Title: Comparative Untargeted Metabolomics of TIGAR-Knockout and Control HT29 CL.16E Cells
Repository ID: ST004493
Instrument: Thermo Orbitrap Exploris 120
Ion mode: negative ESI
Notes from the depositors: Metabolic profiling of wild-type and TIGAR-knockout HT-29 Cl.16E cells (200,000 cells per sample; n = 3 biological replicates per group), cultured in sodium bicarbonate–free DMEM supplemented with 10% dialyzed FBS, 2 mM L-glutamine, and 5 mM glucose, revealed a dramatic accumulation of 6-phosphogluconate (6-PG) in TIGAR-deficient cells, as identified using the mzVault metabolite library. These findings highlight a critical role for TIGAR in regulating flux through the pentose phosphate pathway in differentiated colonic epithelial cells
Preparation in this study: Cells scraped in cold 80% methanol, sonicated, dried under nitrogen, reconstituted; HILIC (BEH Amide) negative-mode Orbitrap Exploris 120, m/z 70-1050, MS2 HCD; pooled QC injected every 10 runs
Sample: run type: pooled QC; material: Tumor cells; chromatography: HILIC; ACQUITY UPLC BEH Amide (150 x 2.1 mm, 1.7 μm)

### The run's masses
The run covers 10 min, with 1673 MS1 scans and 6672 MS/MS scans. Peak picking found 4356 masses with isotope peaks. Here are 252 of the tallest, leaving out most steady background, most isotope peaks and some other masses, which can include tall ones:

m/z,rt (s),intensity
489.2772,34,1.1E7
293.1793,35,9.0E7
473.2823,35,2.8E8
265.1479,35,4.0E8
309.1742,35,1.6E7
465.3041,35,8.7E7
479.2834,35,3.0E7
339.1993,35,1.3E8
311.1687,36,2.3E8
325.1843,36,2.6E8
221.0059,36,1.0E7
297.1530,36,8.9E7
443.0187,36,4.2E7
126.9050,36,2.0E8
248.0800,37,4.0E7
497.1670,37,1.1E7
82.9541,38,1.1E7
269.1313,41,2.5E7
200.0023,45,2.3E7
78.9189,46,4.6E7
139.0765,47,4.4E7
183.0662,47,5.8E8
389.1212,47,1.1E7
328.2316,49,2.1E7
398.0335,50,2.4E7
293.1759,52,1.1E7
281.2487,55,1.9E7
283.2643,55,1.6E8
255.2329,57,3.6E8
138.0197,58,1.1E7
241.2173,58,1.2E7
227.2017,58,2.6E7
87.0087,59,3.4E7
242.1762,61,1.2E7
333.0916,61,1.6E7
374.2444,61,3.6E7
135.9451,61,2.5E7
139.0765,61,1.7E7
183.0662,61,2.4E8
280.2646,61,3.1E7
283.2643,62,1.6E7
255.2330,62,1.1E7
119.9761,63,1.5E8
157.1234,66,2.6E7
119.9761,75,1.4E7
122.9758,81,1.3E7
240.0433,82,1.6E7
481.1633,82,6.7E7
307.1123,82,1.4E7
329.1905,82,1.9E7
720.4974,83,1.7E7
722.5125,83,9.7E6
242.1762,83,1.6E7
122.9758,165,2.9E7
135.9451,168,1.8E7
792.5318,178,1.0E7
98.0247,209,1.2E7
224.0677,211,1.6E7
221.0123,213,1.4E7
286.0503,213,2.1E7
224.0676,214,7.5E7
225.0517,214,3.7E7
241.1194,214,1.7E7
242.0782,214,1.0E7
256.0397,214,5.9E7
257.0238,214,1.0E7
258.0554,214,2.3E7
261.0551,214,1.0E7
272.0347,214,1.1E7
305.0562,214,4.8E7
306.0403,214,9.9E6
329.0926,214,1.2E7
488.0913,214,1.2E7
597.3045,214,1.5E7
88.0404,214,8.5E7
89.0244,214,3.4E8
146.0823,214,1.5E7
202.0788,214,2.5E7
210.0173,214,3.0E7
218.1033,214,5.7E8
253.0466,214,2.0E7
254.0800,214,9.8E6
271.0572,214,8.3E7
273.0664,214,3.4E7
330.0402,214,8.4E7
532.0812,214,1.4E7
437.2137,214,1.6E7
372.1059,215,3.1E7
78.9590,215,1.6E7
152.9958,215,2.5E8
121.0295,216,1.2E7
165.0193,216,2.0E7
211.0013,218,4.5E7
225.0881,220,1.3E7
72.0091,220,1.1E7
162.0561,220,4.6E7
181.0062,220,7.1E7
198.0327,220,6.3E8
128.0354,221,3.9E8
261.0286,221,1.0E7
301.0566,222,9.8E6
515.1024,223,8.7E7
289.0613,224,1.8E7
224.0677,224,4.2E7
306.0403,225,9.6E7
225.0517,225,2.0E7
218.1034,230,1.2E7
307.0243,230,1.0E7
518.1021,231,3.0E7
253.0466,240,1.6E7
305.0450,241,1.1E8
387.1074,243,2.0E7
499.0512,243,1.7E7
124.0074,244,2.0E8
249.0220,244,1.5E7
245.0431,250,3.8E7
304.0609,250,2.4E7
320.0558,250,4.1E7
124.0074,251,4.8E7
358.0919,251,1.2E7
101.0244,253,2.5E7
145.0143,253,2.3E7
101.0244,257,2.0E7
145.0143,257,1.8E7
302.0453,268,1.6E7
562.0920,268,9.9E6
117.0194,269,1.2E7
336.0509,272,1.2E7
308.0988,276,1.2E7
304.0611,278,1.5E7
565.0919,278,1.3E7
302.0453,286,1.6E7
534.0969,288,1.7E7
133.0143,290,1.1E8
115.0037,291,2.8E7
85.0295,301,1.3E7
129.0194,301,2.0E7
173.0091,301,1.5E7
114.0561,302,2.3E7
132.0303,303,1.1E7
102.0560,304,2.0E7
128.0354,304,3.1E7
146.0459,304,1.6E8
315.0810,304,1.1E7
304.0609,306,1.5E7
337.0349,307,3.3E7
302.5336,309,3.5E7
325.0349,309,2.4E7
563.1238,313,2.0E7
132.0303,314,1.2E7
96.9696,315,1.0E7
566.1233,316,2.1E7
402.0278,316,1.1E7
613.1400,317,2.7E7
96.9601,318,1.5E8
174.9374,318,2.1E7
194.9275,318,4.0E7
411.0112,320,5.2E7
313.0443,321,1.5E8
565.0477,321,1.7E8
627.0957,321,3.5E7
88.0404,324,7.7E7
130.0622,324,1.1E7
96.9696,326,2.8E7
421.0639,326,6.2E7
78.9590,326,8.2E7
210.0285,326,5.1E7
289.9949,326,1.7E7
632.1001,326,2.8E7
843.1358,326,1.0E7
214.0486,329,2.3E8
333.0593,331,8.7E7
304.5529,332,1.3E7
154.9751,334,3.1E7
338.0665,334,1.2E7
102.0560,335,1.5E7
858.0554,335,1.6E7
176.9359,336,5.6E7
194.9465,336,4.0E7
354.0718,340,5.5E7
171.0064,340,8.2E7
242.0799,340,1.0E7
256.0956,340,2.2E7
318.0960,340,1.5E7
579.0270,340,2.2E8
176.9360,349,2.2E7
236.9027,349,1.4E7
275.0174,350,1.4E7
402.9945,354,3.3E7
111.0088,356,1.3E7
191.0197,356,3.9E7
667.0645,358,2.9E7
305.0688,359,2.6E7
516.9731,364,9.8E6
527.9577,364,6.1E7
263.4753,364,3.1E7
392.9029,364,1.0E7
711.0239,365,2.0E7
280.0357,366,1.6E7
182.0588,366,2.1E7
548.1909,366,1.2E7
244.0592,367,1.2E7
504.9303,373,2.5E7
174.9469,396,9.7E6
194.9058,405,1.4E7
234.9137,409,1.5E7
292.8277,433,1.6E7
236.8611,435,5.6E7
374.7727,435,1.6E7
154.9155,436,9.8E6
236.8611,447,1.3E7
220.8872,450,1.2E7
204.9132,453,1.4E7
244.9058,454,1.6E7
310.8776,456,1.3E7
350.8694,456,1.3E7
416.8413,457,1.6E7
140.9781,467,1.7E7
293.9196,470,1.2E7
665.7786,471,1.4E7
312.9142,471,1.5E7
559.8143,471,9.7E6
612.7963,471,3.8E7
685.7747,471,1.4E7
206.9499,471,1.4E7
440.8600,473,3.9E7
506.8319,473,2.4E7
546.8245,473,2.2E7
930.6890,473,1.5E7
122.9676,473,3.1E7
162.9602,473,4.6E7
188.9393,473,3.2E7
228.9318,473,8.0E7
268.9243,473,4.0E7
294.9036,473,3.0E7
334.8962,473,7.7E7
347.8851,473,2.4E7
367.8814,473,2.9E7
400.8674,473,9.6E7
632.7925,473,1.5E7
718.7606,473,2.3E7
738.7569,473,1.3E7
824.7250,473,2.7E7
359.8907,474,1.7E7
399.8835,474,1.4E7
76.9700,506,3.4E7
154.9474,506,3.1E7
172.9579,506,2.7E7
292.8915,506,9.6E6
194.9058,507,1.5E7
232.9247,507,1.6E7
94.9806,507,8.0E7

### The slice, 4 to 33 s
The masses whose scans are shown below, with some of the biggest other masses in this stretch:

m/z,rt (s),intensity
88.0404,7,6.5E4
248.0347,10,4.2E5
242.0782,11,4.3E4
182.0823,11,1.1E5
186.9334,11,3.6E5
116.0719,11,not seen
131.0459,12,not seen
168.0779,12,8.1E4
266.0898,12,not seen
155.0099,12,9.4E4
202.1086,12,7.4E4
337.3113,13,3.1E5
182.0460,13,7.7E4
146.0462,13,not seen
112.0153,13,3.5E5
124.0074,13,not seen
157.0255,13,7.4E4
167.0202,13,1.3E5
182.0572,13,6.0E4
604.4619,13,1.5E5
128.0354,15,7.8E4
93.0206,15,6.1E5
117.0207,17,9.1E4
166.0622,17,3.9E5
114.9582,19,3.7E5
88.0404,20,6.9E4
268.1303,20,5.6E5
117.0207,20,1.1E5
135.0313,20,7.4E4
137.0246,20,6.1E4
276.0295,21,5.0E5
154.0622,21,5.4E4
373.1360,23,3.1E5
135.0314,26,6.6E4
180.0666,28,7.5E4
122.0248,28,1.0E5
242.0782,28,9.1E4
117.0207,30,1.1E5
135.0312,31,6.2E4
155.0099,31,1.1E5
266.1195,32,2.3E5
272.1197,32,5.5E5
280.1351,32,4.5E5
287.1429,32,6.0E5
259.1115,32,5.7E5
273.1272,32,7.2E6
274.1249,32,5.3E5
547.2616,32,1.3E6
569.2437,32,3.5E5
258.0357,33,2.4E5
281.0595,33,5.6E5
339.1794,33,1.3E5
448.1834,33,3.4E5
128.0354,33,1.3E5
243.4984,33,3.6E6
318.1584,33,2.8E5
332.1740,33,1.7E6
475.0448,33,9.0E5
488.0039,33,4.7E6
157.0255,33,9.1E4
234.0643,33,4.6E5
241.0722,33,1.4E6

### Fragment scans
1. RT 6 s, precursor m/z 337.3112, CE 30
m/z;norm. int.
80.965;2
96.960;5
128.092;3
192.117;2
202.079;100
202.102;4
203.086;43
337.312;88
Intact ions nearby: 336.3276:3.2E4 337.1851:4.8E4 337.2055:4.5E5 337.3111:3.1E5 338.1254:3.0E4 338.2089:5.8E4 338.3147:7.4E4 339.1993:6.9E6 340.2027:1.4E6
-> Ion formula C22H41O2-; adduct and structure open. The spectrum may be mixed.

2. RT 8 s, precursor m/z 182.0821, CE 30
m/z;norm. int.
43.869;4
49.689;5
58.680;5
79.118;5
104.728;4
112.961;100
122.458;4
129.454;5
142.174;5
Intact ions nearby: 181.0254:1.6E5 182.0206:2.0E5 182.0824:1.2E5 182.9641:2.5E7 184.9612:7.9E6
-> Ion formula C9H12NO3-; adduct and structure open. Another ion of the same compound would help confirm this. Much of the strong signal is not assigned to this ion. The spectrum may be mixed.

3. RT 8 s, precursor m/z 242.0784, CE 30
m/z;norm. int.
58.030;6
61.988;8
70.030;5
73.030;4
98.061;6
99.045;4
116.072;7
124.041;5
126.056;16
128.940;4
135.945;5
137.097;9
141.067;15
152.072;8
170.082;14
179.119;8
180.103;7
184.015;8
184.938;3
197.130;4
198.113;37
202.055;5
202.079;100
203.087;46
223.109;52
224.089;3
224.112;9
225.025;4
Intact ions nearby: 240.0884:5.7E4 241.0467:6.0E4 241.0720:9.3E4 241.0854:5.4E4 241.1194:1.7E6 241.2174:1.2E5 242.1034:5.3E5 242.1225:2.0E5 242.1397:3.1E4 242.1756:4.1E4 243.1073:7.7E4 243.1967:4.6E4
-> By mass alone: 152.072 C8H10NO2-, 141.067 C6H9N2O2-, 126.056 C6H8NO2-, 116.072 C5H10NO2-, 98.061 C5H8NO-, 58.030 C2H4NO-.

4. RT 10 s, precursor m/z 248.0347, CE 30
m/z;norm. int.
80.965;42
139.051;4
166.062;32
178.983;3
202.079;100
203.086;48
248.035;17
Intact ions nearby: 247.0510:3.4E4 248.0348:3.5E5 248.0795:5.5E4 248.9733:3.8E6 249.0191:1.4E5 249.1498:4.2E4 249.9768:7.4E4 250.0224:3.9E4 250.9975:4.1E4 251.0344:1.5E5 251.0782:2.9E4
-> Tentative composition C7H10N3O5S-. Much of the strong signal is not assigned to this ion.

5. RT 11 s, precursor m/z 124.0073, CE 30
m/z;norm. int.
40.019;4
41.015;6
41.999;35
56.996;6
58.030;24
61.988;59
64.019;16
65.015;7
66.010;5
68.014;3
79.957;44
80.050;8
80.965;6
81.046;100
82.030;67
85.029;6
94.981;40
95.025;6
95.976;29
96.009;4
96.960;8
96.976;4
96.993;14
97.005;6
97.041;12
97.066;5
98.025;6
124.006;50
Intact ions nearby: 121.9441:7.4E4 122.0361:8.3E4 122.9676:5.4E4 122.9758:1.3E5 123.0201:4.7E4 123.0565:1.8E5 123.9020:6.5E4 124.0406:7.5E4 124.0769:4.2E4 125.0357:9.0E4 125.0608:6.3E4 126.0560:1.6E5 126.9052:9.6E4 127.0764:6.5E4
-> Ion formula C2H6NO3S-; adduct and structure open.
Assigned peaks: 41.999 CNO-; 58.030 C2H4NO- (H2O2S lost); 80.965 HO3S- (C2H5N lost); 94.981 CH3O3S- (CH3N lost); 124.006 C2H6NO3S- (precursor)

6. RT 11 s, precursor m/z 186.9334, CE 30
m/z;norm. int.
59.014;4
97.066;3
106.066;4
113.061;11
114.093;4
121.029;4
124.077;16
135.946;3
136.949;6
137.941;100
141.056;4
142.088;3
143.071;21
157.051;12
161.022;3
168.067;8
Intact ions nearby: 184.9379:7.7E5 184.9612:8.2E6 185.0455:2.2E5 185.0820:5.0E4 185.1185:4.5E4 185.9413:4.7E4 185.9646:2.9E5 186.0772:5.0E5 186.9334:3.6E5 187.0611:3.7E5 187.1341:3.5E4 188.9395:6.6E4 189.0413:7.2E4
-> Unknown. The spectrum may be mixed.

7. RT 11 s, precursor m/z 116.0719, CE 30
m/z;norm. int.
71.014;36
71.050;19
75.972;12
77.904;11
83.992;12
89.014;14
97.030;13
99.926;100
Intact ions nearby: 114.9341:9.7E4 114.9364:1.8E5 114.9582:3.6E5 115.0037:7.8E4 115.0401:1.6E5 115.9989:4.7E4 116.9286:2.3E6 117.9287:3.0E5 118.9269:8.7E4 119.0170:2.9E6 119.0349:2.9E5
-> Ion formula C5H10NO2-; adduct and structure open. Much of the strong signal is not assigned to this ion.

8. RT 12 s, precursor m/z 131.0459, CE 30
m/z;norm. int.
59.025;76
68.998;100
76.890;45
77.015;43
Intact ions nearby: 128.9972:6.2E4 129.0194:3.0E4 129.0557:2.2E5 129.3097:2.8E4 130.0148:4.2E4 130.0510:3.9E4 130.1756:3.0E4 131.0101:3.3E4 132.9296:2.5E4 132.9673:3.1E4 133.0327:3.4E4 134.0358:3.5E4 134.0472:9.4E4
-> Tentative composition C4H7N2O3-.
Assigned peaks: 68.998 C3HO2- (CH6N2O lost); 77.015 C4HN2- (3 H2O lost)

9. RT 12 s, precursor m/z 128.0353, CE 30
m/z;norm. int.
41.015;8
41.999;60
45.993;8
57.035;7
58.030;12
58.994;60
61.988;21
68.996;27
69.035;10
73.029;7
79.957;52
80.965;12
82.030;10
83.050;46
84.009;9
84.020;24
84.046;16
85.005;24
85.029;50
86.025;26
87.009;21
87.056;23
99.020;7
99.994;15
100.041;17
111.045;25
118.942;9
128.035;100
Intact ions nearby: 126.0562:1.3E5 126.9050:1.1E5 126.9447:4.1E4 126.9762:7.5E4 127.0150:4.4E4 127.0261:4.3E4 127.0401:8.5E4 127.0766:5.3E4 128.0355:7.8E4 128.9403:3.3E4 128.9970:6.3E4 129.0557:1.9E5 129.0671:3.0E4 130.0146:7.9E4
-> Ion formula C5H6NO3-; adduct and structure open.

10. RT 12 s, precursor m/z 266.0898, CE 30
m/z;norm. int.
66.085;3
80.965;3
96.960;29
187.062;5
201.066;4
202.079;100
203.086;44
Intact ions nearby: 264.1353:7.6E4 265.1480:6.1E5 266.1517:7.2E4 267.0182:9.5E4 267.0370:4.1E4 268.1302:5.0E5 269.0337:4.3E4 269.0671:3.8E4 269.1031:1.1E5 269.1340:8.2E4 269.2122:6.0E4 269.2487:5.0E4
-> Tentative composition C10H12N5O4-. Much of the strong signal is not assigned to this ion.

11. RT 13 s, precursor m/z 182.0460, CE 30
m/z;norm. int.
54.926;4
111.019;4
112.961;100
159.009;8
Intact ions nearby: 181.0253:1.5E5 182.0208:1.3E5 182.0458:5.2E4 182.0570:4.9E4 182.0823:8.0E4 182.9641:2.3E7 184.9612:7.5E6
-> Tentative composition C8H8NO4-. Another ion of the same compound would help confirm this. Much of the strong signal is not assigned to this ion. The spectrum may be mixed.

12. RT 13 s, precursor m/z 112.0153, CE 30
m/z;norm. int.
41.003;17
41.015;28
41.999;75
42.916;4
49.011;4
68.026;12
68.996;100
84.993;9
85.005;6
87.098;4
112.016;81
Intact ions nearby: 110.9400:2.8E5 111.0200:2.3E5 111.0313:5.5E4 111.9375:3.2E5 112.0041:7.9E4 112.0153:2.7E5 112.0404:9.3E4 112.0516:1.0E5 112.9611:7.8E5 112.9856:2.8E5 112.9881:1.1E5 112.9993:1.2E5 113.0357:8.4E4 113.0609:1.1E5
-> Ion C3H2N3O2-, likely [M-H]- of C3H3N3O2; structure open. The spectrum may be mixed.
Assigned peaks: 41.003 C2HO- (CHN3O lost); 41.999 CNO- (C2H2N2O lost); 85.005 C2HN2O2- (HCN lost); 112.016 C3H2N3O2- (precursor)
Ranked candidates for C3H3N3O2 [M-H]-: 2H-1,2,4-triazine-3,5-dione, O=c1cn[nH]c(=O)[nH]1 0.07; 2-amino-1H-imidazole-4,5-dione, NC1=NC(=O)C(=O)N1 0.07; 1H-1,3,5-triazine-2,4-dione, O=c1nc[nH]c(=O)[nH]1 0.05; not listed 0.81

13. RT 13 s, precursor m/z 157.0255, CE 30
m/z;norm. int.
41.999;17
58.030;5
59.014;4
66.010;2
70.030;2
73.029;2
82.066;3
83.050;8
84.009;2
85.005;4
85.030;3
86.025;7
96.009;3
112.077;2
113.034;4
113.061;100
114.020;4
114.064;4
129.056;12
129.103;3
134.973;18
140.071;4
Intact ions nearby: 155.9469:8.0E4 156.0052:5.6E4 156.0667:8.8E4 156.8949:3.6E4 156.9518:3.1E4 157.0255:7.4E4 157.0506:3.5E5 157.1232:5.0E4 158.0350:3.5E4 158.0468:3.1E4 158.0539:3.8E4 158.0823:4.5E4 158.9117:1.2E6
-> Ion formula C5H5N2O4-; adduct and structure open. Much of the strong signal is not assigned to this ion. The spectrum may be mixed.

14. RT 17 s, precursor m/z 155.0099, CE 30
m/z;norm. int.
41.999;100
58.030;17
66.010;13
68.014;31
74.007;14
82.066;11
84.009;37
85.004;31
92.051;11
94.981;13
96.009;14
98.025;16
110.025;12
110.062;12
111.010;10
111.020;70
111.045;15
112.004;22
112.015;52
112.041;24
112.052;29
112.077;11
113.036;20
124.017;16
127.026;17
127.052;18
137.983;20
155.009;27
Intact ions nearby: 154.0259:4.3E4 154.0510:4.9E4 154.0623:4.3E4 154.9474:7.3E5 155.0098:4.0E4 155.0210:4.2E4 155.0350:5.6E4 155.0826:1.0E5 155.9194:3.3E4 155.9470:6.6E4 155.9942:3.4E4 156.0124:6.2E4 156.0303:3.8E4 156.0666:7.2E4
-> Neutral losses: CO2 to 111.020. By mass alone: 112.004 C4H2NO3-, 111.020 C4H3N2O2-, 96.009 C4H2NO2-, 84.009 C3H2NO2-, 68.014 C3H2NO-. The spectrum may be mixed.

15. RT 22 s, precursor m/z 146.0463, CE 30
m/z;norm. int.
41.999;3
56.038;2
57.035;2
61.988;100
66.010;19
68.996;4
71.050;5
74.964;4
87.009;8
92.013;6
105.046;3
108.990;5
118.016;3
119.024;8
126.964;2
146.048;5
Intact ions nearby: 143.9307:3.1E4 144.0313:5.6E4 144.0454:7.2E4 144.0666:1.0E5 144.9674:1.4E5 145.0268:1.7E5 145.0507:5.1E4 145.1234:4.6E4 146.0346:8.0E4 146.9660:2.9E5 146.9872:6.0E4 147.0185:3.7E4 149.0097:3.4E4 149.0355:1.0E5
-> Tentative composition C5H8NO4-. Another ion of the same compound would help confirm this.
Assigned peaks: 71.050 C4H7O- (CHNO3 lost); 87.009 C3H3O3- (C2H5NO lost); 146.048 C5H8NO4- (precursor)

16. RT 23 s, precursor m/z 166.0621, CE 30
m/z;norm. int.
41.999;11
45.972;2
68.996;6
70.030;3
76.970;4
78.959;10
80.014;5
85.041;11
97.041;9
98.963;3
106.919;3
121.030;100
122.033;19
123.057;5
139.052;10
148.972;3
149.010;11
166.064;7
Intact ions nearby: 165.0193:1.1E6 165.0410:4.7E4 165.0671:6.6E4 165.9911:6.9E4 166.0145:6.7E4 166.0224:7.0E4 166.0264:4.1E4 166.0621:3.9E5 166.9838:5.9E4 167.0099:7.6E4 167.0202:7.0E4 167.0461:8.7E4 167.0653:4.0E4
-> Ion formula C7H8N3O2-; adduct and structure open.

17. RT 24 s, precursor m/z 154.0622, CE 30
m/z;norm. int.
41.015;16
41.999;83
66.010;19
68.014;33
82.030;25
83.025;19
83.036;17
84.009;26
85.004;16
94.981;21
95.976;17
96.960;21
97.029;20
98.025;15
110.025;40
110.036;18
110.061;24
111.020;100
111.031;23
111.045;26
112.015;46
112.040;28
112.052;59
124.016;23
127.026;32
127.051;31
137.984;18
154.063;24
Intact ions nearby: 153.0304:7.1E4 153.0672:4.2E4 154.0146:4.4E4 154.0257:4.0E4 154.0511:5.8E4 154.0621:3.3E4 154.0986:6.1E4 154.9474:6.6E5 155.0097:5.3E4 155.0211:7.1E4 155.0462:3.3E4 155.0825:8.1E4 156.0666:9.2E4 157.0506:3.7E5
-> Ion formula C6H8N3O2-; adduct and structure open.
Assigned peaks: 41.999 CNO-; 68.014 C3H2NO- (C3H6N2O lost); 82.030 C4H4NO- (C2H4N2O lost); 83.025 C3H3N2O- (C3H5NO lost); 84.009 C3H2NO2- (C3H6N2 lost); 85.004 C2HN2O2- (C4H7N lost); 98.025 C4H4NO2- (C2H4N2 lost); 110.025 C5H4NO2- (CH4N2 lost); 110.036 C4H4N3O- (C2H4O lost); 111.020 C4H3N2O2- (C2H5N lost); 112.015 C3H2N3O2- (C3H6 lost); 112.040 C5H6NO2- (CH2N2 lost); 112.052 C4H6N3O- (C2H2O lost); 127.051 C5H7N2O2- (HCN lost); 154.063 C6H8N3O2- (precursor)

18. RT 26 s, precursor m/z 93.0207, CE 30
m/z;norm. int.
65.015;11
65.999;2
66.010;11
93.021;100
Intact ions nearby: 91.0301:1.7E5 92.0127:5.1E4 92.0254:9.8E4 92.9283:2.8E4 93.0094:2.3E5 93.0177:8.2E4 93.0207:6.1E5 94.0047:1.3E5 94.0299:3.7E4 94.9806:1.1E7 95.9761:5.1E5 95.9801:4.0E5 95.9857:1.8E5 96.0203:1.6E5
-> Ion C3HN4-, likely [M-H]- of C3H2N4; structure open.

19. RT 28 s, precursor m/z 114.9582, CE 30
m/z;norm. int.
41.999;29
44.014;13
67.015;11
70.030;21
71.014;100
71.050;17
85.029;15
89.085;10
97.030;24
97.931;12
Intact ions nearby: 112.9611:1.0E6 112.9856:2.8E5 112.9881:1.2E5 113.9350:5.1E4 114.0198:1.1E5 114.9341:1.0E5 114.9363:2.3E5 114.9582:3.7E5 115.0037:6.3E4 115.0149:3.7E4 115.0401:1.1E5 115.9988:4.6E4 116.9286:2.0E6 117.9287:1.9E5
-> No annotation. The spectrum may be mixed.

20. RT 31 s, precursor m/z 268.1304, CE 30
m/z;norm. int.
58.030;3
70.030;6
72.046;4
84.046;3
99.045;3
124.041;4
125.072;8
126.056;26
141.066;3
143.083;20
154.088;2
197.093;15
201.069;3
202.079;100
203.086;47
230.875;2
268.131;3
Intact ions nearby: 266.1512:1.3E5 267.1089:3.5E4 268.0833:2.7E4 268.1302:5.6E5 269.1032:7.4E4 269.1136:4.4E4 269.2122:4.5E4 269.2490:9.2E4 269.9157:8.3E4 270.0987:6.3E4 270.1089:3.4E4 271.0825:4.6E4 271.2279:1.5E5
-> By mass alone: 143.083 C6H11N2O2-, 126.056 C6H8NO2-, 125.072 C6H9N2O-, 70.030 C3H4NO-.

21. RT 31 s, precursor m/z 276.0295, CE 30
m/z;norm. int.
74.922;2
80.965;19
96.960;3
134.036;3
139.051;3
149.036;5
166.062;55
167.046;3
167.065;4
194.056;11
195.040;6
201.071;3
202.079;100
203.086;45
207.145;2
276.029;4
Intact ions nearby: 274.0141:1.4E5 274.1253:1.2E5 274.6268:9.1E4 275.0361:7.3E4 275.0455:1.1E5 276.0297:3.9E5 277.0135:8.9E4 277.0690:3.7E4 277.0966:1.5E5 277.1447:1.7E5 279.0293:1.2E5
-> Tentative composition C8H10N3O6S-. Much of the strong signal is not assigned to this ion.

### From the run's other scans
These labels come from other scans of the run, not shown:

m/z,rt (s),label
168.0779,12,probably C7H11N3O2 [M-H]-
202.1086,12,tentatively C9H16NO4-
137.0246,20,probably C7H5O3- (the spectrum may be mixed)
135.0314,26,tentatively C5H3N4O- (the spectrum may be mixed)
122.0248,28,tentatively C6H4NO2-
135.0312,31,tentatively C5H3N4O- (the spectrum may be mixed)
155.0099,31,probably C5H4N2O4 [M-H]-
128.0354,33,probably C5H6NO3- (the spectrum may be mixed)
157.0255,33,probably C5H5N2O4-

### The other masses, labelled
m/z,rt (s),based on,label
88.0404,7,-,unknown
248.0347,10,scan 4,tentatively C7H10N3O5S- (the spectrum may be mixed)
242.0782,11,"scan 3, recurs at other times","unknown (perhaps background, or a peak's tail)"
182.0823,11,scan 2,probably C9H12NO3- (the spectrum may be mixed)
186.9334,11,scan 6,unknown
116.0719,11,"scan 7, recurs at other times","probably C5H10NO2- (the spectrum may be mixed) (not in the survey scan, so doubtful) (perhaps background, or a peak's tail)"
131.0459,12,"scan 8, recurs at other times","tentatively C4H7N2O3- (not in the survey scan, so doubtful) (perhaps background, or a peak's tail)"
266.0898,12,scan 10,"tentatively C10H12N5O4- (the spectrum may be mixed) (not in the survey scan, so doubtful)"
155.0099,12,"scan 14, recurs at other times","unknown (perhaps background, or a peak's tail)"
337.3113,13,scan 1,probably C22H41O2- (the spectrum may be mixed)
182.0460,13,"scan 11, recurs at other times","tentatively C8H8NO4- (the spectrum may be mixed) (perhaps background, or a peak's tail)"
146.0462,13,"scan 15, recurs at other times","tentatively C5H8NO4- (not in the survey scan, so doubtful) (perhaps background, or a peak's tail)"
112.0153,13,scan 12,probably C3H3N3O2 [M-H]- (the spectrum may be mixed)
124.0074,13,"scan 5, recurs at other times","C2H6NO3S- (not in the survey scan, so doubtful) (perhaps background, or a peak's tail)"
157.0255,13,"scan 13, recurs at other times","probably C5H5N2O4- (the spectrum may be mixed) (perhaps background, or a peak's tail)"
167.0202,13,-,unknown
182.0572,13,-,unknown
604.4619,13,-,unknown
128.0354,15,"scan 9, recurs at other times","probably C5H6NO3- (perhaps background, or a peak's tail)"
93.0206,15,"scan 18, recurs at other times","probably C3H2N4 [M-H]- (perhaps background, or a peak's tail)"
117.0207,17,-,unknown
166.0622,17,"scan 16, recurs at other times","probably C7H8N3O2- (perhaps background, or a peak's tail)"
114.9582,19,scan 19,unknown
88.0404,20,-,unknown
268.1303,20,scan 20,unknown
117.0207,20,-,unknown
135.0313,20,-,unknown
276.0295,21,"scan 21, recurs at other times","tentatively C8H10N3O6S- (the spectrum may be mixed) (perhaps background, or a peak's tail)"
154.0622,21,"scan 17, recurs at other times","C6H8N3O2- (perhaps background, or a peak's tail)"
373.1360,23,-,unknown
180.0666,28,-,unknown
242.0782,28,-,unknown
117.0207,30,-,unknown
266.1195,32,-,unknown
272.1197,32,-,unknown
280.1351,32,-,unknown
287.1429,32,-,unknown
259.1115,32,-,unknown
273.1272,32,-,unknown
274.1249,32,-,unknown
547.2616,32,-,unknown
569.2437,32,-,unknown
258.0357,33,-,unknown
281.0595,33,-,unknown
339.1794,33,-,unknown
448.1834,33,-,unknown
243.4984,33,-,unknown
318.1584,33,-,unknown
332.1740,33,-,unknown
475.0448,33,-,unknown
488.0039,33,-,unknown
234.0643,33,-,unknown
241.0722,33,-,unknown